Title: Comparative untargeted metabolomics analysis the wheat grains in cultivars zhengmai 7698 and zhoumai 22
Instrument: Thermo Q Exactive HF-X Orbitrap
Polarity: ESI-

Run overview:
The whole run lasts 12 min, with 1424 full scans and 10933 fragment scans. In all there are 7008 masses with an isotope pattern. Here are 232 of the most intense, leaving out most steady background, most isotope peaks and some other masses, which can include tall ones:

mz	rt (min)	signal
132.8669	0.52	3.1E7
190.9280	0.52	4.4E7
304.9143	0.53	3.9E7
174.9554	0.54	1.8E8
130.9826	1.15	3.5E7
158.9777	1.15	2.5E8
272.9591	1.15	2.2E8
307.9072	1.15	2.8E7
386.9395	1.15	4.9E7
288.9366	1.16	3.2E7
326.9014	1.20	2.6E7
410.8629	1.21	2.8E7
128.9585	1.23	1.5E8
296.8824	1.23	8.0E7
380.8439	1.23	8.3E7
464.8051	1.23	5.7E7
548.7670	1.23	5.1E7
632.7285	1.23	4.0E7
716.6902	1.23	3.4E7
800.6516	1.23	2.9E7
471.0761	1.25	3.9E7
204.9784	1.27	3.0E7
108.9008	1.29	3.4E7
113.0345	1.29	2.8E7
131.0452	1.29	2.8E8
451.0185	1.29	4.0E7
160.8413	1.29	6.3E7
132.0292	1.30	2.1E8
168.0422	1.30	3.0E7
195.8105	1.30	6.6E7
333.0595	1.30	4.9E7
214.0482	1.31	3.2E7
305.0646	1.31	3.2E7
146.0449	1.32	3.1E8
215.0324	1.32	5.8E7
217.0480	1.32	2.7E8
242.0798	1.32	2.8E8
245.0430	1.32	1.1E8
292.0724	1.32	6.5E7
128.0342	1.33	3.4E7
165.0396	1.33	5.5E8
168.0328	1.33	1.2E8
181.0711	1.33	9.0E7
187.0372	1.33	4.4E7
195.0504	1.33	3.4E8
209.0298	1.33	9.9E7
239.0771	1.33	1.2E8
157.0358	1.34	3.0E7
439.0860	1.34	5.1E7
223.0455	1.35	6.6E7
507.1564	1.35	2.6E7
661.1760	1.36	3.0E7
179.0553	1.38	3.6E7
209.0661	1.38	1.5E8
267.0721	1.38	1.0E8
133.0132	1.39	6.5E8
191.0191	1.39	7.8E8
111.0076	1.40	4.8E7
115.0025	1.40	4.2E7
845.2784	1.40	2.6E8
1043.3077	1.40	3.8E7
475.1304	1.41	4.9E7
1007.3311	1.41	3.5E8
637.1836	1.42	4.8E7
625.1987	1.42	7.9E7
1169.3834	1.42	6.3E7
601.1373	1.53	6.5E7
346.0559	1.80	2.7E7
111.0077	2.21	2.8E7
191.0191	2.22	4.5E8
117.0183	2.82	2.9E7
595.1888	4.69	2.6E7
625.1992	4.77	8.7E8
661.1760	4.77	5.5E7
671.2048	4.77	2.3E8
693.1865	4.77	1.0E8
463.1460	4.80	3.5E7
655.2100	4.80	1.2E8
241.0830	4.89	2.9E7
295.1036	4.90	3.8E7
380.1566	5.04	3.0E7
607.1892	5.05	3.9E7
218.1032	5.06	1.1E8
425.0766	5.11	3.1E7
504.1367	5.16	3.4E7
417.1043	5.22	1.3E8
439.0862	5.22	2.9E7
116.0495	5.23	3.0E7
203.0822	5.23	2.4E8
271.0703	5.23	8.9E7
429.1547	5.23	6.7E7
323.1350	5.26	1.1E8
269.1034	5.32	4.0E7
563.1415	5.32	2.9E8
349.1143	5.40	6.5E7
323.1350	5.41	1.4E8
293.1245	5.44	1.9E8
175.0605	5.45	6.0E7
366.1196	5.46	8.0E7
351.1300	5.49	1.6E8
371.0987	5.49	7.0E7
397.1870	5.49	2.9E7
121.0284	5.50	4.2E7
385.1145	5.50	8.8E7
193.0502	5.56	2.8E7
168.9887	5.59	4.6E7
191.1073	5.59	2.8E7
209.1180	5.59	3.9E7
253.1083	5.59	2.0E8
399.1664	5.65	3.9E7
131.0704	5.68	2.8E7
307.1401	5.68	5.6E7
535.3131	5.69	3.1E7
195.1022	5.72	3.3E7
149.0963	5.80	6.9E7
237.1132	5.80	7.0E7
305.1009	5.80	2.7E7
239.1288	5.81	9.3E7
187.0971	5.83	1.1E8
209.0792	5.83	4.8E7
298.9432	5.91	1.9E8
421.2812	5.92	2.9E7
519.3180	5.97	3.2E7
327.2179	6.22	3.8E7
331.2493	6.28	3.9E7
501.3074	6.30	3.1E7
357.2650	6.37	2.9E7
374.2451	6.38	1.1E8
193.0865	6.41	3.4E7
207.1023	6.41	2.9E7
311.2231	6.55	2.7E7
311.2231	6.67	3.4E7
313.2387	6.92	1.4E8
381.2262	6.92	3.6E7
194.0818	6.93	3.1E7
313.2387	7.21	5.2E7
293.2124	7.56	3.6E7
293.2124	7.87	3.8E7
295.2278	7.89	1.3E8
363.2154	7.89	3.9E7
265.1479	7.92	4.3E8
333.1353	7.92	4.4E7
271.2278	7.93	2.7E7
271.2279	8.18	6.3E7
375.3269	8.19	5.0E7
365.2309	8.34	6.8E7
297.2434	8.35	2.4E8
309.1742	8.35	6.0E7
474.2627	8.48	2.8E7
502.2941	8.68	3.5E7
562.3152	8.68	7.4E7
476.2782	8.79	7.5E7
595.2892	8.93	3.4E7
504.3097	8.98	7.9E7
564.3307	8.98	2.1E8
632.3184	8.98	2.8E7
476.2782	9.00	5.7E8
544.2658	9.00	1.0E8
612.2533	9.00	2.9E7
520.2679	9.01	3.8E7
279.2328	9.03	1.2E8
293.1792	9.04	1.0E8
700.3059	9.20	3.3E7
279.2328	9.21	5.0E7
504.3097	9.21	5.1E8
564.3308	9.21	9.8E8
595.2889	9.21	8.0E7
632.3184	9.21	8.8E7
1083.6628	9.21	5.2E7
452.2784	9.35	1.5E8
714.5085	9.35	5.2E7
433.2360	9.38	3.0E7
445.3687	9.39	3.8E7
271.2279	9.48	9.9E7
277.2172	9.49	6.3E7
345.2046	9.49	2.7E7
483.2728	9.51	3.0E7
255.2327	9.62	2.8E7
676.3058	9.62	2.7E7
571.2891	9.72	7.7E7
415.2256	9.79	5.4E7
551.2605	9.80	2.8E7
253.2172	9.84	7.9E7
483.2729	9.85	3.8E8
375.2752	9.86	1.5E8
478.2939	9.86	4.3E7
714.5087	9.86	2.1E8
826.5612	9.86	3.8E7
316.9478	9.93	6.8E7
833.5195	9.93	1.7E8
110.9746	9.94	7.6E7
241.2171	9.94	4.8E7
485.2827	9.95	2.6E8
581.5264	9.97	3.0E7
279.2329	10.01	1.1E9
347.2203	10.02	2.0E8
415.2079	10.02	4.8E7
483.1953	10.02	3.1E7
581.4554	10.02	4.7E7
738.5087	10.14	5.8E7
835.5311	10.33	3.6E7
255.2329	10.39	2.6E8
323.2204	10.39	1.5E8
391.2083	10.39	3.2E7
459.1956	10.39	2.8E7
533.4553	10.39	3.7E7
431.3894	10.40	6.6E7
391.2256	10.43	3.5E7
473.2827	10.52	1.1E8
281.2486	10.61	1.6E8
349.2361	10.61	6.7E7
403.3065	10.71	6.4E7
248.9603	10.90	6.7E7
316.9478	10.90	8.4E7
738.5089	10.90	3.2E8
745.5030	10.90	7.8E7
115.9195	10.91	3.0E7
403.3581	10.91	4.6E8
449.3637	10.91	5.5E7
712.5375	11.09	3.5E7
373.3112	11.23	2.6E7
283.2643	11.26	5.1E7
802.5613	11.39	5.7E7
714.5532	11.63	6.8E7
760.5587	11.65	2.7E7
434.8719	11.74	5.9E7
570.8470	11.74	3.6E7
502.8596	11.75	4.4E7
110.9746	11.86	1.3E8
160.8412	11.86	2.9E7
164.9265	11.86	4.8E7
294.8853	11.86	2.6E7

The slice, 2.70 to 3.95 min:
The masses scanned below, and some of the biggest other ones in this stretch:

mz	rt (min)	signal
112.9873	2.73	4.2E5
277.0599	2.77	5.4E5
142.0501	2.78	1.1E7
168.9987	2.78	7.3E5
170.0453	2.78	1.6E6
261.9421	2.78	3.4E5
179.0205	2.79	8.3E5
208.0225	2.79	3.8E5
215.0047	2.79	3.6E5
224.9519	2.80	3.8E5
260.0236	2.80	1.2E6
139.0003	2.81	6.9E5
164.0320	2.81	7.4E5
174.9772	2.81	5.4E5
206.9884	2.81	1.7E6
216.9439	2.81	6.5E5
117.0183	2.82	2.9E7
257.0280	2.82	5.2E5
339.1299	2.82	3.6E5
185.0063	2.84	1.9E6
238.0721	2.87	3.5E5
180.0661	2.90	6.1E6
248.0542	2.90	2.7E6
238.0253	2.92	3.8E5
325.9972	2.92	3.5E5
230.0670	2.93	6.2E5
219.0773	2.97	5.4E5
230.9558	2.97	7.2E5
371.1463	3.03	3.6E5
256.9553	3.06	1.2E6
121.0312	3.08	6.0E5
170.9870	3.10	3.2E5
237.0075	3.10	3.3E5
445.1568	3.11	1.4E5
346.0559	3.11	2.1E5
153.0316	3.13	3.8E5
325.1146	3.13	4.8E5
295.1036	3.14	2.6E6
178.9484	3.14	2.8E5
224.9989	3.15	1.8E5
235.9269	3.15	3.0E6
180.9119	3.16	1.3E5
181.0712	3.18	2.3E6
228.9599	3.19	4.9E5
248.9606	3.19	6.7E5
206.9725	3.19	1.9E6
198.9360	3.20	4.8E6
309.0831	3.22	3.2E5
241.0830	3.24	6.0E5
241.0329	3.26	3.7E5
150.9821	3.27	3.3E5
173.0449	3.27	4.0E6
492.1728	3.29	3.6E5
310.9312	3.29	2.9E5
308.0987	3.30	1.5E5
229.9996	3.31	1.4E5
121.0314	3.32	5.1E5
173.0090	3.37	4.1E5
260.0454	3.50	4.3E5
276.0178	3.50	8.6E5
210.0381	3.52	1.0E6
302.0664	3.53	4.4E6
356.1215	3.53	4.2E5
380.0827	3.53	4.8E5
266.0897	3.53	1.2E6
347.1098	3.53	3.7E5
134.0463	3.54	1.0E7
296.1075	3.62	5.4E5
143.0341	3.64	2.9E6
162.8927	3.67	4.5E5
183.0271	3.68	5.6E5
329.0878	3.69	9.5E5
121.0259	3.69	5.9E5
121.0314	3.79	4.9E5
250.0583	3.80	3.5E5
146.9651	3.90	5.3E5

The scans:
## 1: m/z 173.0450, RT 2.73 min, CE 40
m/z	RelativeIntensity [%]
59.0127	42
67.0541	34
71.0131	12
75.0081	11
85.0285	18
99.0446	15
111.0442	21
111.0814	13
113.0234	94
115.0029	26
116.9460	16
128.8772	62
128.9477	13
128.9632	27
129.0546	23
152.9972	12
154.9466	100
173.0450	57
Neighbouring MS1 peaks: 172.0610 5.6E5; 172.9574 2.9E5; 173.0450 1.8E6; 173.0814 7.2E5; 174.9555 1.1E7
Best ion formula, uncertain: C7H9O5-. The spectrum may be mixed.
Annotated peaks:
  m/z 173.0450 C7H9O5- precursor
  m/z 129.0546 C6H9O3- (loss of CO2)
  m/z 115.0029 C4H3O4- (loss of C3H6O)
  m/z 113.0234 C5H5O3- (loss of C2H4O2)
  m/z 111.0442 C6H7O2- (loss of CH2O3)
  m/z 99.0446 C5H7O2- (loss of C2H2O3)
  m/z 85.0285 C4H5O2- (loss of C3H4O3)
  m/z 75.0081 C2H3O3- (loss of C5H6O2)
  m/z 71.0131 C3H3O2-
  m/z 67.0541 C5H7-
  m/z 59.0127 C2H3O2-

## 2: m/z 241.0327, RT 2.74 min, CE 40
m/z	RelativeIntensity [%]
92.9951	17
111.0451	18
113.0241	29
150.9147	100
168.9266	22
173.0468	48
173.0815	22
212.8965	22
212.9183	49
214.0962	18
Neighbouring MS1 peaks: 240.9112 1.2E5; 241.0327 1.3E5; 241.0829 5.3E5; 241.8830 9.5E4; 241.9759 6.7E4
Reads as inorganic or metal-containing ion. The spectrum may be mixed.

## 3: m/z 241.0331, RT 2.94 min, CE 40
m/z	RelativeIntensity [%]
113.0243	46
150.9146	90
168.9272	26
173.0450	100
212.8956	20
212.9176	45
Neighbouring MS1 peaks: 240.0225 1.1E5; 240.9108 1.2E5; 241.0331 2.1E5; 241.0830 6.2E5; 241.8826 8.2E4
Reads as inorganic or metal-containing ion. The spectrum may be mixed.

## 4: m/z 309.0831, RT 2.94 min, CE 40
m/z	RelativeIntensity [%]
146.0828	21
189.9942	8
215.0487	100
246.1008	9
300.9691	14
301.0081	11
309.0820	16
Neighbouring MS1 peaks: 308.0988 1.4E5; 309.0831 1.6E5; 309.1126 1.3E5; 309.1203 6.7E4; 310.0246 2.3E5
Tentative formulas, best first: C15H18ClN2OS-, score 0.12. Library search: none. The spectrum may be mixed.

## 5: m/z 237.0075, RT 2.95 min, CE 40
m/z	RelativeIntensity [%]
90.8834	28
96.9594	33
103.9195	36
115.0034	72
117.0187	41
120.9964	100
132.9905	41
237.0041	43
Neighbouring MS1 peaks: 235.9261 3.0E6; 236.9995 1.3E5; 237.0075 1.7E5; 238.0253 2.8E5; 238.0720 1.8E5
Ion formula C7H9O7S-; adduct and structure open. This scan alone may not settle the call. The spectrum may be mixed.
Annotated peaks:
  m/z 237.0041 C7H9O7S- precursor
  m/z 120.9964 C3H5O3S-
  m/z 117.0187 C4H5O4-
  m/z 115.0034 C4H3O4-
  m/z 96.9594 HO4S-

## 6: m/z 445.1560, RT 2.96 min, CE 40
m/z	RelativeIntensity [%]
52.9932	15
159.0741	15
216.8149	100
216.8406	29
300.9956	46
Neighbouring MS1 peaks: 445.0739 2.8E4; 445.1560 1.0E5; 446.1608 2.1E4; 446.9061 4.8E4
Best ion formula, uncertain: C16H29O14-. This scan alone may not settle the call. Much of the strong signal is not assigned to this ion.

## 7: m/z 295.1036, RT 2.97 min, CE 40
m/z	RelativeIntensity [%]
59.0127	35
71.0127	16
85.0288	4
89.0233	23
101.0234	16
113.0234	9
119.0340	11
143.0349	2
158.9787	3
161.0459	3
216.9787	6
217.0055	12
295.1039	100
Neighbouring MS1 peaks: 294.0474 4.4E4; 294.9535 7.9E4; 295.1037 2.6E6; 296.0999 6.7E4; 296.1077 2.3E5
Formula: undetermined. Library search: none.

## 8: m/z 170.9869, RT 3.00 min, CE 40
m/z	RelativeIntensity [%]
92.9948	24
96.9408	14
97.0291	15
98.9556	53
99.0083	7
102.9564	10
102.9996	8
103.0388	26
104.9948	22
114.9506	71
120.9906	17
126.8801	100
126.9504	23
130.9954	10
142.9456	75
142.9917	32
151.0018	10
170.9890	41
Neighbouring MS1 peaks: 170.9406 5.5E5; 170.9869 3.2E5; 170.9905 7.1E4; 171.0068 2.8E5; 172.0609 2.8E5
Neutral losses: CO to 142.9917. Formula: undetermined. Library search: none. The spectrum may be mixed.

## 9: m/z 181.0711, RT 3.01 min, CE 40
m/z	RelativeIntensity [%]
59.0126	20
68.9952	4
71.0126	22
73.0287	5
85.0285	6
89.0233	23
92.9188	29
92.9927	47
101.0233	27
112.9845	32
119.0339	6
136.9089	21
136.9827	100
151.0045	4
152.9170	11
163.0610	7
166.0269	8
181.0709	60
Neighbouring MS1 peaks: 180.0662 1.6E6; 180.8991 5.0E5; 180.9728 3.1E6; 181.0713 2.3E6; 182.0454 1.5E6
Best ion formula, uncertain: C6H13O6-. This scan alone may not settle the call. Much of the strong signal is not assigned to this ion. The spectrum may be mixed.

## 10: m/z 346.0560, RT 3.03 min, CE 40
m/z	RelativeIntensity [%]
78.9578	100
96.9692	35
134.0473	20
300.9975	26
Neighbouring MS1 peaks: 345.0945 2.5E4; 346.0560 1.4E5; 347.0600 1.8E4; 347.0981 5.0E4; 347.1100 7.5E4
Tentatively adenosine 5'-monophosphate, Nc1ncnc2c1ncn2C1OC(COP(=O)(O)O)C(O)C1O or a related isomer (C10H14N5O7P, [M-H]-).
Annotated peaks:
  m/z 96.9692 H2O4P-
  m/z 78.9578 O3P-
Candidates for C10H14N5O7P [M-H]-, with the chance of each:
  adenosine 5'-monophosphate, Nc1ncnc2c1ncn2C1OC(COP(=O)(O)O)C(O)C1O, p=0.32
  2'-Deoxyguanosine 5'-monophosphate, Nc1nc(O)c2ncn(C3CC(O)C(COP(=O)(O)O)O3)c2n1, p=0.17
  2'-Adenylic acid, Nc1ncnc2c1ncn2C1OC(CO)C(O)C1OP(=O)(O)O, p=0.16
  3'-AMP, Nc1ncnc2c1ncn2C1OC(CO)C(OP(=O)(O)O)C1O, p=0.10
  Alpha-adenosine monophosphate, Nc1ncnc2ncn(C3OC(COP(=O)(O)O)C(O)C3O)c12, p=0.05
  not listed, p=0.20

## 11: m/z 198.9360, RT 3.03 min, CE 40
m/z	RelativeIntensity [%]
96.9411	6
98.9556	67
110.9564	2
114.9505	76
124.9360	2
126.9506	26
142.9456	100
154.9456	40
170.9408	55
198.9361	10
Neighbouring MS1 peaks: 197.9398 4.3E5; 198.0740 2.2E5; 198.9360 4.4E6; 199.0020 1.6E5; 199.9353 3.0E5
Reads as inorganic or metal-containing ion.

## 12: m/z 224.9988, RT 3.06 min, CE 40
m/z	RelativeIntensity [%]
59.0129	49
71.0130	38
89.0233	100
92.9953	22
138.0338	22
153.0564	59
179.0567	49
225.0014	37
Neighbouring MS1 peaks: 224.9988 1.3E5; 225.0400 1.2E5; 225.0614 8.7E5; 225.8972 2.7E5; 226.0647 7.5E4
Formula: undetermined. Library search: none. The spectrum may be mixed.

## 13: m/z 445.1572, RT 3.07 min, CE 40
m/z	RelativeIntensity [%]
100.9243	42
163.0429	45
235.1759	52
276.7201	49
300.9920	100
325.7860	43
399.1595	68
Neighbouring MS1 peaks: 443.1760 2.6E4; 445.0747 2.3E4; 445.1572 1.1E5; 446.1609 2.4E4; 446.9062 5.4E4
Best ion formula, uncertain: C16H29O14-. This scan alone may not settle the call. Much of the strong signal is not assigned to this ion.

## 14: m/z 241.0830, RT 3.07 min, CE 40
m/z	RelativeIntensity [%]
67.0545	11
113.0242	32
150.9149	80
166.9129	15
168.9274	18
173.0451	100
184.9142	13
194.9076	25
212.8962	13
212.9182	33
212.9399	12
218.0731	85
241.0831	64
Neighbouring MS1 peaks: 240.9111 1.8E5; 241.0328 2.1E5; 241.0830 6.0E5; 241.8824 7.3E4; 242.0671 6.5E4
Formula: undetermined. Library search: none. The spectrum may be mixed.

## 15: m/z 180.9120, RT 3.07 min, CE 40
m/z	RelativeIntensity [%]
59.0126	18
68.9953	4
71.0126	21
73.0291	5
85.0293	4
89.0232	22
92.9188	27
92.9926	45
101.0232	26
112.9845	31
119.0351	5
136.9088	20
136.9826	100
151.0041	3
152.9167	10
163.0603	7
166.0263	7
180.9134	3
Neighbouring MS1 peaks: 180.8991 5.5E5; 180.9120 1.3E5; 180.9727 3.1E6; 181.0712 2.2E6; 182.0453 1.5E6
Formula: undetermined. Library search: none. The spectrum may be mixed.

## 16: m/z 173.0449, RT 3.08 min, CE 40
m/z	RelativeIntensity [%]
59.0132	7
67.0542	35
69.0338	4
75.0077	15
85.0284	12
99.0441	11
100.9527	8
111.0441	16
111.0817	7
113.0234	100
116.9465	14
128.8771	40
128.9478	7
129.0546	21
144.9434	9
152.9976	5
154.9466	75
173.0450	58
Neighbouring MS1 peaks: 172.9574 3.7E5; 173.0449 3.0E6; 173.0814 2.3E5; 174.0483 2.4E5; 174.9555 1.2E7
Best ion formula, uncertain: C7H9O5-.
Annotated peaks:
  m/z 173.0450 C7H9O5- precursor
  m/z 129.0546 C6H9O3- (loss of CO2)
  m/z 113.0234 C5H5O3- (loss of C2H4O2)
  m/z 111.0441 C6H7O2- (loss of CH2O3)
  m/z 99.0441 C5H7O2- (loss of C2H2O3)
  m/z 85.0284 C4H5O2- (loss of C3H4O3)
  m/z 75.0077 C2H3O3- (loss of C5H6O2)
  m/z 69.0338 C4H5O-
  m/z 67.0542 C5H7-
  m/z 59.0132 C2H3O2-

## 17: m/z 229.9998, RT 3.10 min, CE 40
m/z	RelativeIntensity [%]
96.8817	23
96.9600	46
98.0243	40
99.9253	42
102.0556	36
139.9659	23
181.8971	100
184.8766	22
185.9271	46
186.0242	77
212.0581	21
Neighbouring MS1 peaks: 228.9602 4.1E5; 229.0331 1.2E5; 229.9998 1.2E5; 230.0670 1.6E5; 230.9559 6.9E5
Formula: undetermined. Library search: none. The spectrum may be mixed.

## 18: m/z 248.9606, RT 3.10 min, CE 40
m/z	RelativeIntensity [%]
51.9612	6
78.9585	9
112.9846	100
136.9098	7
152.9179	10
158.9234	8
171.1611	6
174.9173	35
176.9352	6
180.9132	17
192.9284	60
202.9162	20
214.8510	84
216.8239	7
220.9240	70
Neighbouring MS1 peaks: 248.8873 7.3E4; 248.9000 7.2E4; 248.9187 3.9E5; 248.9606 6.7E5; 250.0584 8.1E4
Reads as inorganic or metal-containing ion. The spectrum may be mixed.

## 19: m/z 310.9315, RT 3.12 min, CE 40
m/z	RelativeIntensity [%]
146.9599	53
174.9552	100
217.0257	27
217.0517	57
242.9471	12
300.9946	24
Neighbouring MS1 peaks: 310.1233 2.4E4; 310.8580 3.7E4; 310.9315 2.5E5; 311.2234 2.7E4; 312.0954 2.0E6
Reads as inorganic or metal-containing ion.

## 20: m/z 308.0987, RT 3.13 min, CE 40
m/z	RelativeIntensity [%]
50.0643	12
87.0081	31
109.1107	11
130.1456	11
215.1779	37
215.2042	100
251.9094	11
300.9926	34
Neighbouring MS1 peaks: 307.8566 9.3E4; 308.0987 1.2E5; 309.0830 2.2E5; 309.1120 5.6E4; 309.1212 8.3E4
Best ion formula, uncertain: C11H18NO9-. This scan alone may not settle the call. Much of the strong signal is not assigned to this ion.

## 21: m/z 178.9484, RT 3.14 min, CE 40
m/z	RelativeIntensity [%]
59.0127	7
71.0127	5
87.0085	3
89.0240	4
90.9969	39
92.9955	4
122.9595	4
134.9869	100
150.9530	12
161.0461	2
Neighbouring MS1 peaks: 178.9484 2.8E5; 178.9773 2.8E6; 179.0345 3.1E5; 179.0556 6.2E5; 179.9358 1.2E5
Reads as inorganic or metal-containing ion. The spectrum may be mixed.

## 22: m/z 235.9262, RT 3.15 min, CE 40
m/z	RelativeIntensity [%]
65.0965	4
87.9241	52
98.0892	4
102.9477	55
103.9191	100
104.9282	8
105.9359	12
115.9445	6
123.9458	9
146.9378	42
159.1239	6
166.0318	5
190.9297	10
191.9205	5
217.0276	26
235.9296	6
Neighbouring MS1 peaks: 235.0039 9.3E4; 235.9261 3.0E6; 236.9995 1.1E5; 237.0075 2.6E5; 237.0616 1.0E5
Reads as inorganic or metal-containing ion.

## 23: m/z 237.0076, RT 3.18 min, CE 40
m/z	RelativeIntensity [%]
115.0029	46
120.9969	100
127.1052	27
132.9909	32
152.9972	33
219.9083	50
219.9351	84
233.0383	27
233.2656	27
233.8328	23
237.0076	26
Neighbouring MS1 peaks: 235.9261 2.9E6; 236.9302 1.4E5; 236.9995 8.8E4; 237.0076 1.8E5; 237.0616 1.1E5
Ion formula C7H9O7S-; adduct and structure open. This scan alone may not settle the call. Much of the strong signal is not assigned to this ion. The spectrum may be mixed.

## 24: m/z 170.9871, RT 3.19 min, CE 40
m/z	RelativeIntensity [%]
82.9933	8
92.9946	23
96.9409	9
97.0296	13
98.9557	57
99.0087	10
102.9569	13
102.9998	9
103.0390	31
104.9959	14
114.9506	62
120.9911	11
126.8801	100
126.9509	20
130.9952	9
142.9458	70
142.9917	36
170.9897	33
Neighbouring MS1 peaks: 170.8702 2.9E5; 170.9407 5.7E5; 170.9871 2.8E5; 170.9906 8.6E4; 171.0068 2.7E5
Best ion formula, uncertain: C5F5O-. The call may need more than this one scan. Much of the strong signal is not assigned to this ion. The spectrum may be mixed.

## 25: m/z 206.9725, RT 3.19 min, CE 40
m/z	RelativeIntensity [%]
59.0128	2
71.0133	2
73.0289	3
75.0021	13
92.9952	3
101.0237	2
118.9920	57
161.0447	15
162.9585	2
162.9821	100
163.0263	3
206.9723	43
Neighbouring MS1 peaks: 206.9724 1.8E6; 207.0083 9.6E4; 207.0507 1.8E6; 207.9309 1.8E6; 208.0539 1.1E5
Neutral losses: CO2 to 162.9821. Formula: undetermined. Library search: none. The spectrum may be mixed.

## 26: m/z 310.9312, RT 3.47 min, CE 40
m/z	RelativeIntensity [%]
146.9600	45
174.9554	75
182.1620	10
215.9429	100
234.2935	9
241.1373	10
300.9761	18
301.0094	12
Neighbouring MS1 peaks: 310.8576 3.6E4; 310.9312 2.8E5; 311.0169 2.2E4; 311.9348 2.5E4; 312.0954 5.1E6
Reads as inorganic or metal-containing ion.

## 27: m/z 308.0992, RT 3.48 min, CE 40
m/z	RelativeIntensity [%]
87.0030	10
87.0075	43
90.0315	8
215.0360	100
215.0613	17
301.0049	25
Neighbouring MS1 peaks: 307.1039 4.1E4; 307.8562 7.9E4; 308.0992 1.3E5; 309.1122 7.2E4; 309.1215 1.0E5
Best ion formula, uncertain: C11H18NO9-. This scan alone may not settle the call. Much of the strong signal is not assigned to this ion.

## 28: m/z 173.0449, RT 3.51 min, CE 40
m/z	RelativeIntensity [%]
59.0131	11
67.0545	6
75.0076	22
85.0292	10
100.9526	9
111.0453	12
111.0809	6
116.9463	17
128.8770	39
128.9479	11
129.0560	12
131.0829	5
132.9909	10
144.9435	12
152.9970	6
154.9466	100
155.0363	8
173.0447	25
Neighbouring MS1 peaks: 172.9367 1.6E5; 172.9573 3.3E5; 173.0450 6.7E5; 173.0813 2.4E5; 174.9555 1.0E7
Best ion formula, uncertain: C7H9O5-. Much of the strong signal is not assigned to this ion. The spectrum may be mixed.

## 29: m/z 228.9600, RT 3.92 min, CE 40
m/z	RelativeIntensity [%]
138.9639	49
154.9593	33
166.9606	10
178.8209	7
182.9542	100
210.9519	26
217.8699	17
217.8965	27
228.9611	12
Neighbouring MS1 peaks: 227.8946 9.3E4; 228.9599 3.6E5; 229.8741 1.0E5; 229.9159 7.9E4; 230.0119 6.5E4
Reads as inorganic or metal-containing ion.

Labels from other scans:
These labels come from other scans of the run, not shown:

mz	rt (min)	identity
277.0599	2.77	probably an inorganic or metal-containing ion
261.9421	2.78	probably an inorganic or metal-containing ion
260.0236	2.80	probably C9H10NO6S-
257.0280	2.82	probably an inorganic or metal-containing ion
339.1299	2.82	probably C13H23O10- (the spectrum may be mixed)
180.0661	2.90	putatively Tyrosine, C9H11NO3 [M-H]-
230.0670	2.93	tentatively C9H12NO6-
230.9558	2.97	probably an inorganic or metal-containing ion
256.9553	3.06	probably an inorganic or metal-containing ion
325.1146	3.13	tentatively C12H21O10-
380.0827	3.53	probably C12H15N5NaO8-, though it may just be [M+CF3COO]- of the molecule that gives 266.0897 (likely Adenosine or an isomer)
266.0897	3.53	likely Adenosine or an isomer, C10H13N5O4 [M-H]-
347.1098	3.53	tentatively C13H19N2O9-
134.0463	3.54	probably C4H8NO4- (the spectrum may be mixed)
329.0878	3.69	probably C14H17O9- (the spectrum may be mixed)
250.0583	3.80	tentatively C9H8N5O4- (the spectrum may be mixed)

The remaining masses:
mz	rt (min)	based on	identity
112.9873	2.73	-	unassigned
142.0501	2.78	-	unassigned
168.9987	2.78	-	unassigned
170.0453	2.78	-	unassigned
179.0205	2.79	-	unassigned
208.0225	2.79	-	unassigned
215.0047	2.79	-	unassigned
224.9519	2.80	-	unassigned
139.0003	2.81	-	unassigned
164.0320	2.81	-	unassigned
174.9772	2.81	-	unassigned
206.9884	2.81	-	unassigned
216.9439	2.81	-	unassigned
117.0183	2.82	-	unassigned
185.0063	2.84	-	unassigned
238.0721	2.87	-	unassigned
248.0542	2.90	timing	probably [M-H+HCOONa]- of the molecule that gives 180.0661 (putatively Tyrosine)
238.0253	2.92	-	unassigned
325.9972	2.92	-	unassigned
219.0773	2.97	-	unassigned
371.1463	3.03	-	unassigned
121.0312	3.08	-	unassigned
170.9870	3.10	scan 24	tentatively C5F5O- (the spectrum may be mixed)
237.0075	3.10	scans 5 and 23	probably C7H9O7S- (the spectrum may be mixed)
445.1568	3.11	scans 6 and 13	tentatively C16H29O14- (the spectrum may be mixed)
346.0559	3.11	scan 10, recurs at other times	tentatively adenosine 5'-monophosphate or an isomer, C10H14N5O7P [M-H]- (perhaps background, or a peak's tail)
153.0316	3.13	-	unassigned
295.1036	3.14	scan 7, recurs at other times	unassigned (perhaps background, or a peak's tail)
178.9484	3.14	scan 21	probably an inorganic or metal-containing ion
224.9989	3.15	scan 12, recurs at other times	unassigned (perhaps background, or a peak's tail)
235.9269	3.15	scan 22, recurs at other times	probably an inorganic or metal-containing ion (perhaps background, or a peak's tail)
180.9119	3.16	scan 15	unassigned
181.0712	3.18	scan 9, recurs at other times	tentatively C6H13O6- (the spectrum may be mixed) (perhaps background, or a peak's tail)
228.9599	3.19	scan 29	probably an inorganic or metal-containing ion
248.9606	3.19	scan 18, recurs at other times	probably an inorganic or metal-containing ion (perhaps background, or a peak's tail)
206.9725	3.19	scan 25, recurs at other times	unassigned (perhaps background, or a peak's tail)
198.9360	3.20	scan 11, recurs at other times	probably an inorganic or metal-containing ion (perhaps background, or a peak's tail)
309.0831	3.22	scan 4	unassigned
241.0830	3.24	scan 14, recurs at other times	unassigned (perhaps background, or a peak's tail)
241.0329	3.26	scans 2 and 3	probably an inorganic or metal-containing ion
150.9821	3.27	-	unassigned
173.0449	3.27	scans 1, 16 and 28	tentatively C7H9O5- (the spectrum may be mixed)
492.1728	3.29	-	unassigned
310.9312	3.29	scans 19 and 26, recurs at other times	probably an inorganic or metal-containing ion (perhaps background, or a peak's tail)
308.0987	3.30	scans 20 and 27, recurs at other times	tentatively C11H18NO9- (the spectrum may be mixed) (perhaps background, or a peak's tail)
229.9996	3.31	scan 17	unassigned
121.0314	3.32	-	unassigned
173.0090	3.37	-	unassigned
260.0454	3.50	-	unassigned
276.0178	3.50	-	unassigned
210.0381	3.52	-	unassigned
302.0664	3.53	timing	probably [M+Cl]- of the molecule that gives 266.0897 (likely Adenosine or an isomer)
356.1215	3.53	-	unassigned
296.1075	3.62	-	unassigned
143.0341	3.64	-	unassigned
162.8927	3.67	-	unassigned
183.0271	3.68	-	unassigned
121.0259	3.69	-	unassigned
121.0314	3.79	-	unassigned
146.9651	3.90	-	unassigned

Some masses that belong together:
- At 2.90 min, 2 masses probably come from one molecule, putatively Tyrosine (C9H11NO3): 180.0661 [M-H]- and 248.0542 [M-H+HCOONa]-.
- At 3.53 min, 2 masses probably come from one molecule, likely Adenosine or an isomer (C10H13N5O4): 266.0897 [M-H]- and 302.0664 [M+Cl]-.